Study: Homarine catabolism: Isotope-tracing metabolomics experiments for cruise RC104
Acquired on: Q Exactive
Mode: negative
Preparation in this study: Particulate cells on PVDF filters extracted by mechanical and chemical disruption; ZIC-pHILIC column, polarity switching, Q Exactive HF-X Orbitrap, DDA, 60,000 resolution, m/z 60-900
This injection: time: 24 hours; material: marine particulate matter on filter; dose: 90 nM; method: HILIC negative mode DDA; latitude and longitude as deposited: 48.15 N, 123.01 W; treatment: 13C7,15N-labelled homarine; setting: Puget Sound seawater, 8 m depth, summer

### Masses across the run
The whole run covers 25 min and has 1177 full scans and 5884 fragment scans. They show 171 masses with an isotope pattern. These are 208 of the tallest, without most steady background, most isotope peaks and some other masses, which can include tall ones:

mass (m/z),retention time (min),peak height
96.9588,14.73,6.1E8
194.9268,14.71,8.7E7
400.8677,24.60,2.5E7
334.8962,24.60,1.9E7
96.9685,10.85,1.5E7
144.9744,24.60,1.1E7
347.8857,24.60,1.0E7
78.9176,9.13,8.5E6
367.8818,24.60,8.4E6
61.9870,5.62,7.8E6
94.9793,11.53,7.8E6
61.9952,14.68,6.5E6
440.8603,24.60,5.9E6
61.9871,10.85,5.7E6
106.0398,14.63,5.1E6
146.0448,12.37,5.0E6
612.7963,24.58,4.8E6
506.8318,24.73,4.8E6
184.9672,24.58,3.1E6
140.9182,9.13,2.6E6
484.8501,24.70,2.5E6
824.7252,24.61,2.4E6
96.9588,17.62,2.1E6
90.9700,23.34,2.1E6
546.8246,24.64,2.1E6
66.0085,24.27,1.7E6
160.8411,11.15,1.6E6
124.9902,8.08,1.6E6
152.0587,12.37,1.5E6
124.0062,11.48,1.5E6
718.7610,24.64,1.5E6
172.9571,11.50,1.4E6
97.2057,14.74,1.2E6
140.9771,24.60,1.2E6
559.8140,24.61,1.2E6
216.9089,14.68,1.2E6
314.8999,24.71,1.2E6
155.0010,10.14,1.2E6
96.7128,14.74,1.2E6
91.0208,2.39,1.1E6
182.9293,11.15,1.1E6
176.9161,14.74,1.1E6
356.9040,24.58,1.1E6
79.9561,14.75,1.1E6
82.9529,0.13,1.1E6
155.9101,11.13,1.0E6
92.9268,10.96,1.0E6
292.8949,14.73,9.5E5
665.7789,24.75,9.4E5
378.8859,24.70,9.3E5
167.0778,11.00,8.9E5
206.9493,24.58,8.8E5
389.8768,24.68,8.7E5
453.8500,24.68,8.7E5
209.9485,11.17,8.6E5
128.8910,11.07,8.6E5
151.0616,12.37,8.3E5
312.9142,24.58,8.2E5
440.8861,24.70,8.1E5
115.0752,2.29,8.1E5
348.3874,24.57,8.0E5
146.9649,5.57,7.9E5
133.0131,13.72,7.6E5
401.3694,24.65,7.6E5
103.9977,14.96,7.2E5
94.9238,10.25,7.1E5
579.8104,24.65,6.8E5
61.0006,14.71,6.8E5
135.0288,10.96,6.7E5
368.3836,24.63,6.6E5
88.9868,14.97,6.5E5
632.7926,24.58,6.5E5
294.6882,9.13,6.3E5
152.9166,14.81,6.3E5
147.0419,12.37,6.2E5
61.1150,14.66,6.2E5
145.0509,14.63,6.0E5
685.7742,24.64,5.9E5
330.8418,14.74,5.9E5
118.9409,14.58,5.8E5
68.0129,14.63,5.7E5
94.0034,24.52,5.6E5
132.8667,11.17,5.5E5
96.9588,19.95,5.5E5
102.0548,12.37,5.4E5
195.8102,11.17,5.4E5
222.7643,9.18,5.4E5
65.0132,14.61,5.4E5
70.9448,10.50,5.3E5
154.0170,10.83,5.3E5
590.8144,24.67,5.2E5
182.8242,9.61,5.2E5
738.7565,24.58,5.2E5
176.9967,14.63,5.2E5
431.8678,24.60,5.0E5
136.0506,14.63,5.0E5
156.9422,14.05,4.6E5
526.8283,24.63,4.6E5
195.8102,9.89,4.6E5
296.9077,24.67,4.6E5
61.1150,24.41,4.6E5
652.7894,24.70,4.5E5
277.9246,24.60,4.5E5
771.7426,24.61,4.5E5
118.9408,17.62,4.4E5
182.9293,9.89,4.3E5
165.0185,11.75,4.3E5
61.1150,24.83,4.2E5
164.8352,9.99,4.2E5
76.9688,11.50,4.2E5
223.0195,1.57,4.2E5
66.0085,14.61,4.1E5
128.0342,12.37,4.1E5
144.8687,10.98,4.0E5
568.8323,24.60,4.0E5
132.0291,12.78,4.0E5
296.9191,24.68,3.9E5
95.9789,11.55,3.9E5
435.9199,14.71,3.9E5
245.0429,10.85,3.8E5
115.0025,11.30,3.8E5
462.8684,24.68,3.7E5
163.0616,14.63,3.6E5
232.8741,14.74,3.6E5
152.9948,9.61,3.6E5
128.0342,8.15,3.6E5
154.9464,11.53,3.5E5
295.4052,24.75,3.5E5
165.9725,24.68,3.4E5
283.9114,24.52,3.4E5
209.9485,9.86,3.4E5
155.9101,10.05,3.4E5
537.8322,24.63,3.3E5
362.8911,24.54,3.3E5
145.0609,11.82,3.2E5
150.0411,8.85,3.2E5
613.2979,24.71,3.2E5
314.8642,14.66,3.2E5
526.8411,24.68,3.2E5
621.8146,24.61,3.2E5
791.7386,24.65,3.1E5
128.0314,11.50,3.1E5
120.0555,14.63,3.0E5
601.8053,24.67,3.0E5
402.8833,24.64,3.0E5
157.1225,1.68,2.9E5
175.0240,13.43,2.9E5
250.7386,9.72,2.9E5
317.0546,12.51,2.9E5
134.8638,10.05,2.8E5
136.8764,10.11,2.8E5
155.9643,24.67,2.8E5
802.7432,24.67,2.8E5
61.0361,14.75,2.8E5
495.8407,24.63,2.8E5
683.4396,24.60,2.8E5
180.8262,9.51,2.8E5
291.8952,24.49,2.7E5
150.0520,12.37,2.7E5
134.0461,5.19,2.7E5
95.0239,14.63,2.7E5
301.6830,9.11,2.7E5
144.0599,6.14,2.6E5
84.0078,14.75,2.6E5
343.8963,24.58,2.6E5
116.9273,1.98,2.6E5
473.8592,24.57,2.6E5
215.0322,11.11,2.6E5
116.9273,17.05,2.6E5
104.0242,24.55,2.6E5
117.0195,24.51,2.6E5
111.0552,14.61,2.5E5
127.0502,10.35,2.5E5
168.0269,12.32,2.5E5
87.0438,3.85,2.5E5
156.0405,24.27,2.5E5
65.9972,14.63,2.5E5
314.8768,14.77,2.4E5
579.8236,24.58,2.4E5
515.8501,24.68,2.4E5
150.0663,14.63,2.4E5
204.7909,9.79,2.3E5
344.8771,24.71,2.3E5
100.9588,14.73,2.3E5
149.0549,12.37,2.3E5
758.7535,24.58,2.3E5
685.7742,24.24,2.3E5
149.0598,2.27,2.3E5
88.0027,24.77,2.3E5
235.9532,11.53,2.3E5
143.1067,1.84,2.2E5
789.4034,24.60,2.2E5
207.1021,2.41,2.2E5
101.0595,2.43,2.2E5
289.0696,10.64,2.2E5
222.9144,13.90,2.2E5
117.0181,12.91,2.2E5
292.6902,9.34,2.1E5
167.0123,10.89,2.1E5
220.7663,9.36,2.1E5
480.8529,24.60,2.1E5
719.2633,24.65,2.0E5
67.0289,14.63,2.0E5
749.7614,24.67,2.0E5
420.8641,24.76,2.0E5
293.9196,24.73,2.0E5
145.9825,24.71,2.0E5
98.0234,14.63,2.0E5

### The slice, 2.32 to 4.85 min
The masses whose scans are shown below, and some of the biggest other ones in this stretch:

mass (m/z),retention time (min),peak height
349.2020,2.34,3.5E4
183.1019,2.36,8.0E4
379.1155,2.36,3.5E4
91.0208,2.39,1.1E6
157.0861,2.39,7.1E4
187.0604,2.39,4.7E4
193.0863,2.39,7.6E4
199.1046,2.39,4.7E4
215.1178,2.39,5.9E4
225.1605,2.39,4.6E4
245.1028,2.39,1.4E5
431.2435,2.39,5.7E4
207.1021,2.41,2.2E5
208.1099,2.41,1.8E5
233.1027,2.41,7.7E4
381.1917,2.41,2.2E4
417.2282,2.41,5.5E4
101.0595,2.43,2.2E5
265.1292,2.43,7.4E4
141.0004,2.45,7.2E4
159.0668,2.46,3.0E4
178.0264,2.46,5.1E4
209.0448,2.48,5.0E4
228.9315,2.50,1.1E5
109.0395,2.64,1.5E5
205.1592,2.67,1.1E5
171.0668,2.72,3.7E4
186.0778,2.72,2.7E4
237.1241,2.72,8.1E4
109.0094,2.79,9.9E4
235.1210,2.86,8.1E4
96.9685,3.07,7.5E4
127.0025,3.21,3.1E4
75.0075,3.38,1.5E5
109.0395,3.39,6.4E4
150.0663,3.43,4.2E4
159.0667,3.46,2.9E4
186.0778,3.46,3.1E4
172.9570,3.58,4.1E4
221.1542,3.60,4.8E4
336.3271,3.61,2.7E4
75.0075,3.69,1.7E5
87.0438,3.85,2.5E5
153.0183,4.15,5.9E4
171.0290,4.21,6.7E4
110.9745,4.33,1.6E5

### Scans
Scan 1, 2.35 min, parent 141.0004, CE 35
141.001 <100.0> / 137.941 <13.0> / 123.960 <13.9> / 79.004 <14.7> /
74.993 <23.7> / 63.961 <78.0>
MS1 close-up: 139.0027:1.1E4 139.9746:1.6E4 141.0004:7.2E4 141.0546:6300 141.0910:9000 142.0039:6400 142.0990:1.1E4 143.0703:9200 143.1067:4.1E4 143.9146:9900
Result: Reads as inorganic or metal-containing ion. Estimated probability 0.65.

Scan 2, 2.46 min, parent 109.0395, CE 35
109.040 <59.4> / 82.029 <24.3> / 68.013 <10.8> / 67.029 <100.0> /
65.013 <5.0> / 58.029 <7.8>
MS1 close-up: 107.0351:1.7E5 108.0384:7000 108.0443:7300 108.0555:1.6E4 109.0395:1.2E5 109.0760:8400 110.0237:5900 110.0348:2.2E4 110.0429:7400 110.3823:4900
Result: Mass differences fit HCN to 82.029, C2H2O to 67.029. Formula: undetermined. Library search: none.

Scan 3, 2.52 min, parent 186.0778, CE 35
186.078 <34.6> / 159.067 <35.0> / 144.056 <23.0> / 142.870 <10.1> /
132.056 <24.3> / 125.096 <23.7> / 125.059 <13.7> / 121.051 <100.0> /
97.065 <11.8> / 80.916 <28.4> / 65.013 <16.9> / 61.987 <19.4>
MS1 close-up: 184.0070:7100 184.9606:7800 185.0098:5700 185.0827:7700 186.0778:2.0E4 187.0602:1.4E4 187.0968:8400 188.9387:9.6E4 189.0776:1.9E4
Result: The ion is C9H8N5-. This scan alone may not settle the call.

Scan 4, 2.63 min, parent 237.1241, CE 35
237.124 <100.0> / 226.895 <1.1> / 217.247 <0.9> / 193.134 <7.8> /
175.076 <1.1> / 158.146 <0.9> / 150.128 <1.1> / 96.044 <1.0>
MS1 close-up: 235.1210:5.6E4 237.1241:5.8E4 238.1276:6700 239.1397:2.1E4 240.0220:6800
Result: C12H17N2O3-; most likely C12H18N2O3 as [M-H]-. No structure assigned. This scan alone may not settle the call. Estimated probability 0.82.
Peaks:
- 237.124: C12H17N2O3- (precursor)
- 193.134: C11H17N2O- (loss of CO2)
- 175.076: C11H11O2- (loss of CH6N2O)
- 150.128: C10H16N- (loss of C2HNO3)
Possible structures for C12H18N2O3 [M-H]- (probability):
- Secobarbital, C=CCC1(C(C)CCC)C(O)=NC(=O)N=C1O: 0.37
- Flutimide, CC(C)C=C1N=C(CC(C)C)C(=O)N(O)C1=O: 0.04
- other: 0.59

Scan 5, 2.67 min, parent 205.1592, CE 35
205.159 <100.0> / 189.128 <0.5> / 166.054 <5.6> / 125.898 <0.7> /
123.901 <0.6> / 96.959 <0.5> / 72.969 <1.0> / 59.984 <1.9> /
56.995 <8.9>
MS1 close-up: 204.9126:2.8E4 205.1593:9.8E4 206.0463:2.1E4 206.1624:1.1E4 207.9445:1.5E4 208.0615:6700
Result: Tentative composition C14H21O-. May be an in-source fragment.

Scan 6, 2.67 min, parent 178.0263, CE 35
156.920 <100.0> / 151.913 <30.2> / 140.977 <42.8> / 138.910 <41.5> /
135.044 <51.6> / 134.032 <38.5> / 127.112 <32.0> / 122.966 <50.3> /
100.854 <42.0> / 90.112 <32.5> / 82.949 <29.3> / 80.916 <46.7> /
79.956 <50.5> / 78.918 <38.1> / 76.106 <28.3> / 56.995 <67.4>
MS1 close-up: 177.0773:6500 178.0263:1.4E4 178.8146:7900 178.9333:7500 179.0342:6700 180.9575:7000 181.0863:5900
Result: Reads as inorganic or metal-containing ion. Estimated probability 0.65.

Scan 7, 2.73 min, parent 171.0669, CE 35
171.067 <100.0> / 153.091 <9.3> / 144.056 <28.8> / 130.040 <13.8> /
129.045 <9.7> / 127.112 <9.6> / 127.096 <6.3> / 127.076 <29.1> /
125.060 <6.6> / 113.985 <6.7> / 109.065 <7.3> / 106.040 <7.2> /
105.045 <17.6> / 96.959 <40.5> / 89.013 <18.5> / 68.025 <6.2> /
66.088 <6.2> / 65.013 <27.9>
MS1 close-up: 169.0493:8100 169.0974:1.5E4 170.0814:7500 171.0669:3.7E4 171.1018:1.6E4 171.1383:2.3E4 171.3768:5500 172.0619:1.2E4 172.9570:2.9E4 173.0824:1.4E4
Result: The ion is C9H7N4-. May be an in-source fragment. The spectrum may be mixed.

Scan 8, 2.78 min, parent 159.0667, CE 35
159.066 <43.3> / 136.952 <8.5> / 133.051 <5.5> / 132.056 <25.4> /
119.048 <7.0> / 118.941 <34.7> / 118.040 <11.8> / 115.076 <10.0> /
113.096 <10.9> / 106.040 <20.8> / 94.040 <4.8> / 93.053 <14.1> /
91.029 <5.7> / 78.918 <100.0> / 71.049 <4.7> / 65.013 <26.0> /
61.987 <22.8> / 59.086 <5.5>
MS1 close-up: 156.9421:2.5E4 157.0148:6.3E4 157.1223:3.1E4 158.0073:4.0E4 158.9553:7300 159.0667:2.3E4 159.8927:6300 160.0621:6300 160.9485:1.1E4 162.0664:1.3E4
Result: Mass differences fit HCN to 132.056. Formula: undetermined. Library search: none.

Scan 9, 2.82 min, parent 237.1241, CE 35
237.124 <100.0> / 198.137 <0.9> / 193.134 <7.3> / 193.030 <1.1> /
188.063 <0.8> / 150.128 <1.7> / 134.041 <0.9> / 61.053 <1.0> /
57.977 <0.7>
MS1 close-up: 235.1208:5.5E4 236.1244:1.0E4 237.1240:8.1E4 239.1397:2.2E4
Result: Tentative composition C12H17N2O3-.

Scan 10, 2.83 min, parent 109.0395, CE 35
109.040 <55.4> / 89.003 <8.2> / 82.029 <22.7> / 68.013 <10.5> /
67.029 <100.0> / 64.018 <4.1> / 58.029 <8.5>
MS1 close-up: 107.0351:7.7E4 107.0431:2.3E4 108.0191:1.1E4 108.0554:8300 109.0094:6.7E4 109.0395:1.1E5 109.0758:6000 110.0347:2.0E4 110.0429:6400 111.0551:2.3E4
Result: Mass differences fit HCN to 82.029, C2H2O to 67.029. Formula: undetermined. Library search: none.

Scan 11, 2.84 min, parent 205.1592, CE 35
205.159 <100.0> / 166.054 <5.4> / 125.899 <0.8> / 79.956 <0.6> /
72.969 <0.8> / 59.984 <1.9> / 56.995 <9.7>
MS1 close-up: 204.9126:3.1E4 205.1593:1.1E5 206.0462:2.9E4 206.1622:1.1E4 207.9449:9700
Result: Tentative composition C14H21O-. May be an in-source fragment.

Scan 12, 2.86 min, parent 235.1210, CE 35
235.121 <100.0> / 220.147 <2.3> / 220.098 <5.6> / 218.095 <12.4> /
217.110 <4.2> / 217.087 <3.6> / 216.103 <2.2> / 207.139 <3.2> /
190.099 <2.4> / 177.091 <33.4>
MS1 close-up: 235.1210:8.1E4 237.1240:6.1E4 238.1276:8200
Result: Mass differences fit NH3 to 218.095, H2O to 217.110. Formula: undetermined. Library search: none.

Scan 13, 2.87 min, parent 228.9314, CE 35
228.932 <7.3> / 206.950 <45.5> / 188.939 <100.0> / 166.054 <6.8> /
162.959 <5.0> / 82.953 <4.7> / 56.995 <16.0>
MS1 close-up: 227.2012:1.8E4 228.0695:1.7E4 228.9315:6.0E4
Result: Reads as inorganic or metal-containing ion. Estimated probability 0.80.

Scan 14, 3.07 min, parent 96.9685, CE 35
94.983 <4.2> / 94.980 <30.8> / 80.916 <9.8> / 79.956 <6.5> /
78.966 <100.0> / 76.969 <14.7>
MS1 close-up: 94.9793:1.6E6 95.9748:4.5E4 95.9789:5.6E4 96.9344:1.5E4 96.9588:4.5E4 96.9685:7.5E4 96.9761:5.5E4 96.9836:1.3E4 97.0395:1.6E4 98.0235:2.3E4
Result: Reads as inorganic or metal-containing ion. Estimated probability 0.80. The spectrum may be mixed.

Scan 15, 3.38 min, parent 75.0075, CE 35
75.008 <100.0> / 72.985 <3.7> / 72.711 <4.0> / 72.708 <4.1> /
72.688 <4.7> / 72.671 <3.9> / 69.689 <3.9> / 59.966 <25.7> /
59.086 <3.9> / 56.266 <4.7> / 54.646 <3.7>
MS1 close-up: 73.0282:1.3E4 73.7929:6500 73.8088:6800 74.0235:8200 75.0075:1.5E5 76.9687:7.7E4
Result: Reads as inorganic or metal-containing ion. This scan alone may not settle the call. Estimated probability 0.78.

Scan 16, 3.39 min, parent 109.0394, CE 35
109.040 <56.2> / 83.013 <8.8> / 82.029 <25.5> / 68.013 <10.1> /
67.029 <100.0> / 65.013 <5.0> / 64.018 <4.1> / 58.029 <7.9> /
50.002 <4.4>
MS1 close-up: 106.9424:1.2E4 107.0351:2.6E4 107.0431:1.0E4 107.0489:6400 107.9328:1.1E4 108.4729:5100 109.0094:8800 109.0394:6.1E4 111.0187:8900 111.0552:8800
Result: Mass differences fit HCN to 82.029, C2H2O to 67.029. Formula: undetermined. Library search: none.

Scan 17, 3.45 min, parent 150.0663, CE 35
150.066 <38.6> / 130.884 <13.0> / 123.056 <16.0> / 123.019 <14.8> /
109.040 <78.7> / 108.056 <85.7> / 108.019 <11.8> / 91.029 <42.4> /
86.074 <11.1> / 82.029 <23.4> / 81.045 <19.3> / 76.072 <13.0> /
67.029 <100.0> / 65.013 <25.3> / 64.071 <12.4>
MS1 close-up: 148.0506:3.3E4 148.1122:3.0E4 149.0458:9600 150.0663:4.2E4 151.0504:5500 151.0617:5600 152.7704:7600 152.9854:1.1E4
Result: Mass differences fit HCN to 123.056, C2H2O to 108.056, C3H6 to 108.019. Formula: undetermined. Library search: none.

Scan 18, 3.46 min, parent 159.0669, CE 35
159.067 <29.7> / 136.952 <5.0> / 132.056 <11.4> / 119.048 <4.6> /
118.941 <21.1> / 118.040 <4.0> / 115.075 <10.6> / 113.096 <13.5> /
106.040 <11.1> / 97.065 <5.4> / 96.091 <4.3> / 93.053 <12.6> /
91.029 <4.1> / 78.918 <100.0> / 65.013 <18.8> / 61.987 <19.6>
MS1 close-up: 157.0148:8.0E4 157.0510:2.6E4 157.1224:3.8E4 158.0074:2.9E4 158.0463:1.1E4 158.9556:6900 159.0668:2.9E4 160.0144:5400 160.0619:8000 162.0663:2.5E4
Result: Tentative composition C8H7N4-. This scan alone may not settle the call. Some main peaks are unassigned, so the spectrum may be mixed.

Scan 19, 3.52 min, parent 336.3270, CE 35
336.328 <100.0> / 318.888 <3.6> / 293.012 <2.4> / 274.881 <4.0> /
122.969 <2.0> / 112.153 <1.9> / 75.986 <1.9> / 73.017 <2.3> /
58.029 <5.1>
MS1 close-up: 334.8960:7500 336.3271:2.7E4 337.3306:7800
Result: The ion is C22H42NO-. This scan alone may not settle the call.

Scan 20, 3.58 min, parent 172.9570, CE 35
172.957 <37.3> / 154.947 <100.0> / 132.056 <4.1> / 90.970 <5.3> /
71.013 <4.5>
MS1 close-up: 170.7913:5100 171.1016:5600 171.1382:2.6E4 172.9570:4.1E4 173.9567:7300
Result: Mass differences fit H2O to 154.947. Candidate ion formulas, none certain: C7H3Cl2O- 0.64. If right, neutral C7H4Cl2O, [M-H]-. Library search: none.

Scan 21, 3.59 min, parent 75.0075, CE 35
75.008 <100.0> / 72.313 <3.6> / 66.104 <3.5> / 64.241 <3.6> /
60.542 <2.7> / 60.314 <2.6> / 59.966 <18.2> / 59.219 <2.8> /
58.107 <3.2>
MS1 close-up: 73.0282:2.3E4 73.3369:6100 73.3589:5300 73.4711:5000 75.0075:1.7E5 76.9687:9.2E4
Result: Reads as inorganic or metal-containing ion. This scan alone may not settle the call. Estimated probability 0.78.

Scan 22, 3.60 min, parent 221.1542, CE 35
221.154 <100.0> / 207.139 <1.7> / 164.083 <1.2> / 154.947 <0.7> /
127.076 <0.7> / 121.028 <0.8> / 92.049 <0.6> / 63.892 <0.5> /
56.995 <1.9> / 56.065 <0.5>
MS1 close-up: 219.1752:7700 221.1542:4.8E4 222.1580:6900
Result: Tentative composition C14H21O2-. This scan alone may not settle the call.

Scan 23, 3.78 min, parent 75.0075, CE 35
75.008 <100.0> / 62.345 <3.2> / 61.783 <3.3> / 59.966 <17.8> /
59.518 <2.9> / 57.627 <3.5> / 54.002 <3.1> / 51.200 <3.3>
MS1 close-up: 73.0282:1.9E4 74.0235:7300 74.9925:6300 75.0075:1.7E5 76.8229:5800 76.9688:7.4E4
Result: Reads as inorganic or metal-containing ion. This scan alone may not settle the call. Estimated probability 0.78.

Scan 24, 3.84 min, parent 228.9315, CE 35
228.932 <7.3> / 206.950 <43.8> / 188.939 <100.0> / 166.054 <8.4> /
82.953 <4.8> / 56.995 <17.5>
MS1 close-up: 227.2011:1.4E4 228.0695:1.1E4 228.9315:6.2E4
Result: Reads as inorganic or metal-containing ion. Estimated probability 0.80.

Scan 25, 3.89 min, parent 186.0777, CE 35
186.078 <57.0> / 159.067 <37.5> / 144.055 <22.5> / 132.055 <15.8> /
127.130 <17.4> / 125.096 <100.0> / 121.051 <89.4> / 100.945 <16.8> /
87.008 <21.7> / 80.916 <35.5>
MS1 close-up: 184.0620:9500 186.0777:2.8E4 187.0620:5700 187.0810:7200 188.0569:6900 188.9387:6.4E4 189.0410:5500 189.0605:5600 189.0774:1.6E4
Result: Mass differences fit HCN to 159.067. Fragments with one fitting formula: 159.067 C7H11O4-. Formula: undetermined. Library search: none.

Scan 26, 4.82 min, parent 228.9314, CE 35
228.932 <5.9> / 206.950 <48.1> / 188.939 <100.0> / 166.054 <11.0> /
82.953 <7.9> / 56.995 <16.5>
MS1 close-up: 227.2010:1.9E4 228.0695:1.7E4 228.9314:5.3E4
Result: Reads as inorganic or metal-containing ion. Estimated probability 0.80.

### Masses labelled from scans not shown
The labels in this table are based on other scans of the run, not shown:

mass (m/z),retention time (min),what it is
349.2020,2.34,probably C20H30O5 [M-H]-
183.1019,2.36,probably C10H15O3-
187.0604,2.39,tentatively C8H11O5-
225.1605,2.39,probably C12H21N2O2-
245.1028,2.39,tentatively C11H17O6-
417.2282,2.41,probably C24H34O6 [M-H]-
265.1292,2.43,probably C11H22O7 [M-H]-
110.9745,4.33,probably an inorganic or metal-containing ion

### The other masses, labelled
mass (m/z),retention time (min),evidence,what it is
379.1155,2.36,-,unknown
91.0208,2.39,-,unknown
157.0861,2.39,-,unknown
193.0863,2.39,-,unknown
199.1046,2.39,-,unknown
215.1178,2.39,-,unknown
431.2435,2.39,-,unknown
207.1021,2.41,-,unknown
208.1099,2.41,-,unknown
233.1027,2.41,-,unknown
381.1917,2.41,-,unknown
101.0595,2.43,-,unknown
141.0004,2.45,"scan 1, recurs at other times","probably an inorganic or metal-containing ion (perhaps background, or a peak's tail)"
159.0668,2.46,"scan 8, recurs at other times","unknown (perhaps background, or a peak's tail)"
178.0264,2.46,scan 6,probably an inorganic or metal-containing ion
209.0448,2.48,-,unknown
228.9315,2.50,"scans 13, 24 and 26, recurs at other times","probably an inorganic or metal-containing ion (perhaps background, or a peak's tail)"
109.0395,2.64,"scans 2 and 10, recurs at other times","unknown (perhaps background, or a peak's tail)"
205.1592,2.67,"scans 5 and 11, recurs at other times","tentatively C14H21O- (perhaps background, or a peak's tail)"
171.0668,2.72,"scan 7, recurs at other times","probably C9H7N4- (the spectrum may be mixed) (perhaps background, or a peak's tail)"
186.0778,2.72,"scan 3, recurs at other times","probably C9H8N5- (perhaps background, or a peak's tail)"
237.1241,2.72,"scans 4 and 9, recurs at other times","probably C12H18N2O3 [M-H]- (perhaps background, or a peak's tail)"
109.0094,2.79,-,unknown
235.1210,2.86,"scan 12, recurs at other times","unknown (perhaps background, or a peak's tail)"
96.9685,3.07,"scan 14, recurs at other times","probably an inorganic or metal-containing ion (perhaps background, or a peak's tail)"
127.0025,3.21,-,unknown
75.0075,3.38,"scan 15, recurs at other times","probably an inorganic or metal-containing ion (perhaps background, or a peak's tail)"
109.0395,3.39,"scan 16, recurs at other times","unknown (perhaps background, or a peak's tail)"
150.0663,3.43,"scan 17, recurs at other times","unknown (perhaps background, or a peak's tail)"
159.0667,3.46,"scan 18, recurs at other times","tentatively C8H7N4- (the spectrum may be mixed) (perhaps background, or a peak's tail)"
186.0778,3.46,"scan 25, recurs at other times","unknown (perhaps background, or a peak's tail)"
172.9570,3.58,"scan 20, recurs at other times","unknown (perhaps background, or a peak's tail)"
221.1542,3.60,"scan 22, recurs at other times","tentatively C14H21O2- (perhaps background, or a peak's tail)"
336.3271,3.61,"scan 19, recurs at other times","probably C22H42NO- (perhaps background, or a peak's tail)"
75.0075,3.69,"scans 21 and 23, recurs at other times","probably an inorganic or metal-containing ion (perhaps background, or a peak's tail)"
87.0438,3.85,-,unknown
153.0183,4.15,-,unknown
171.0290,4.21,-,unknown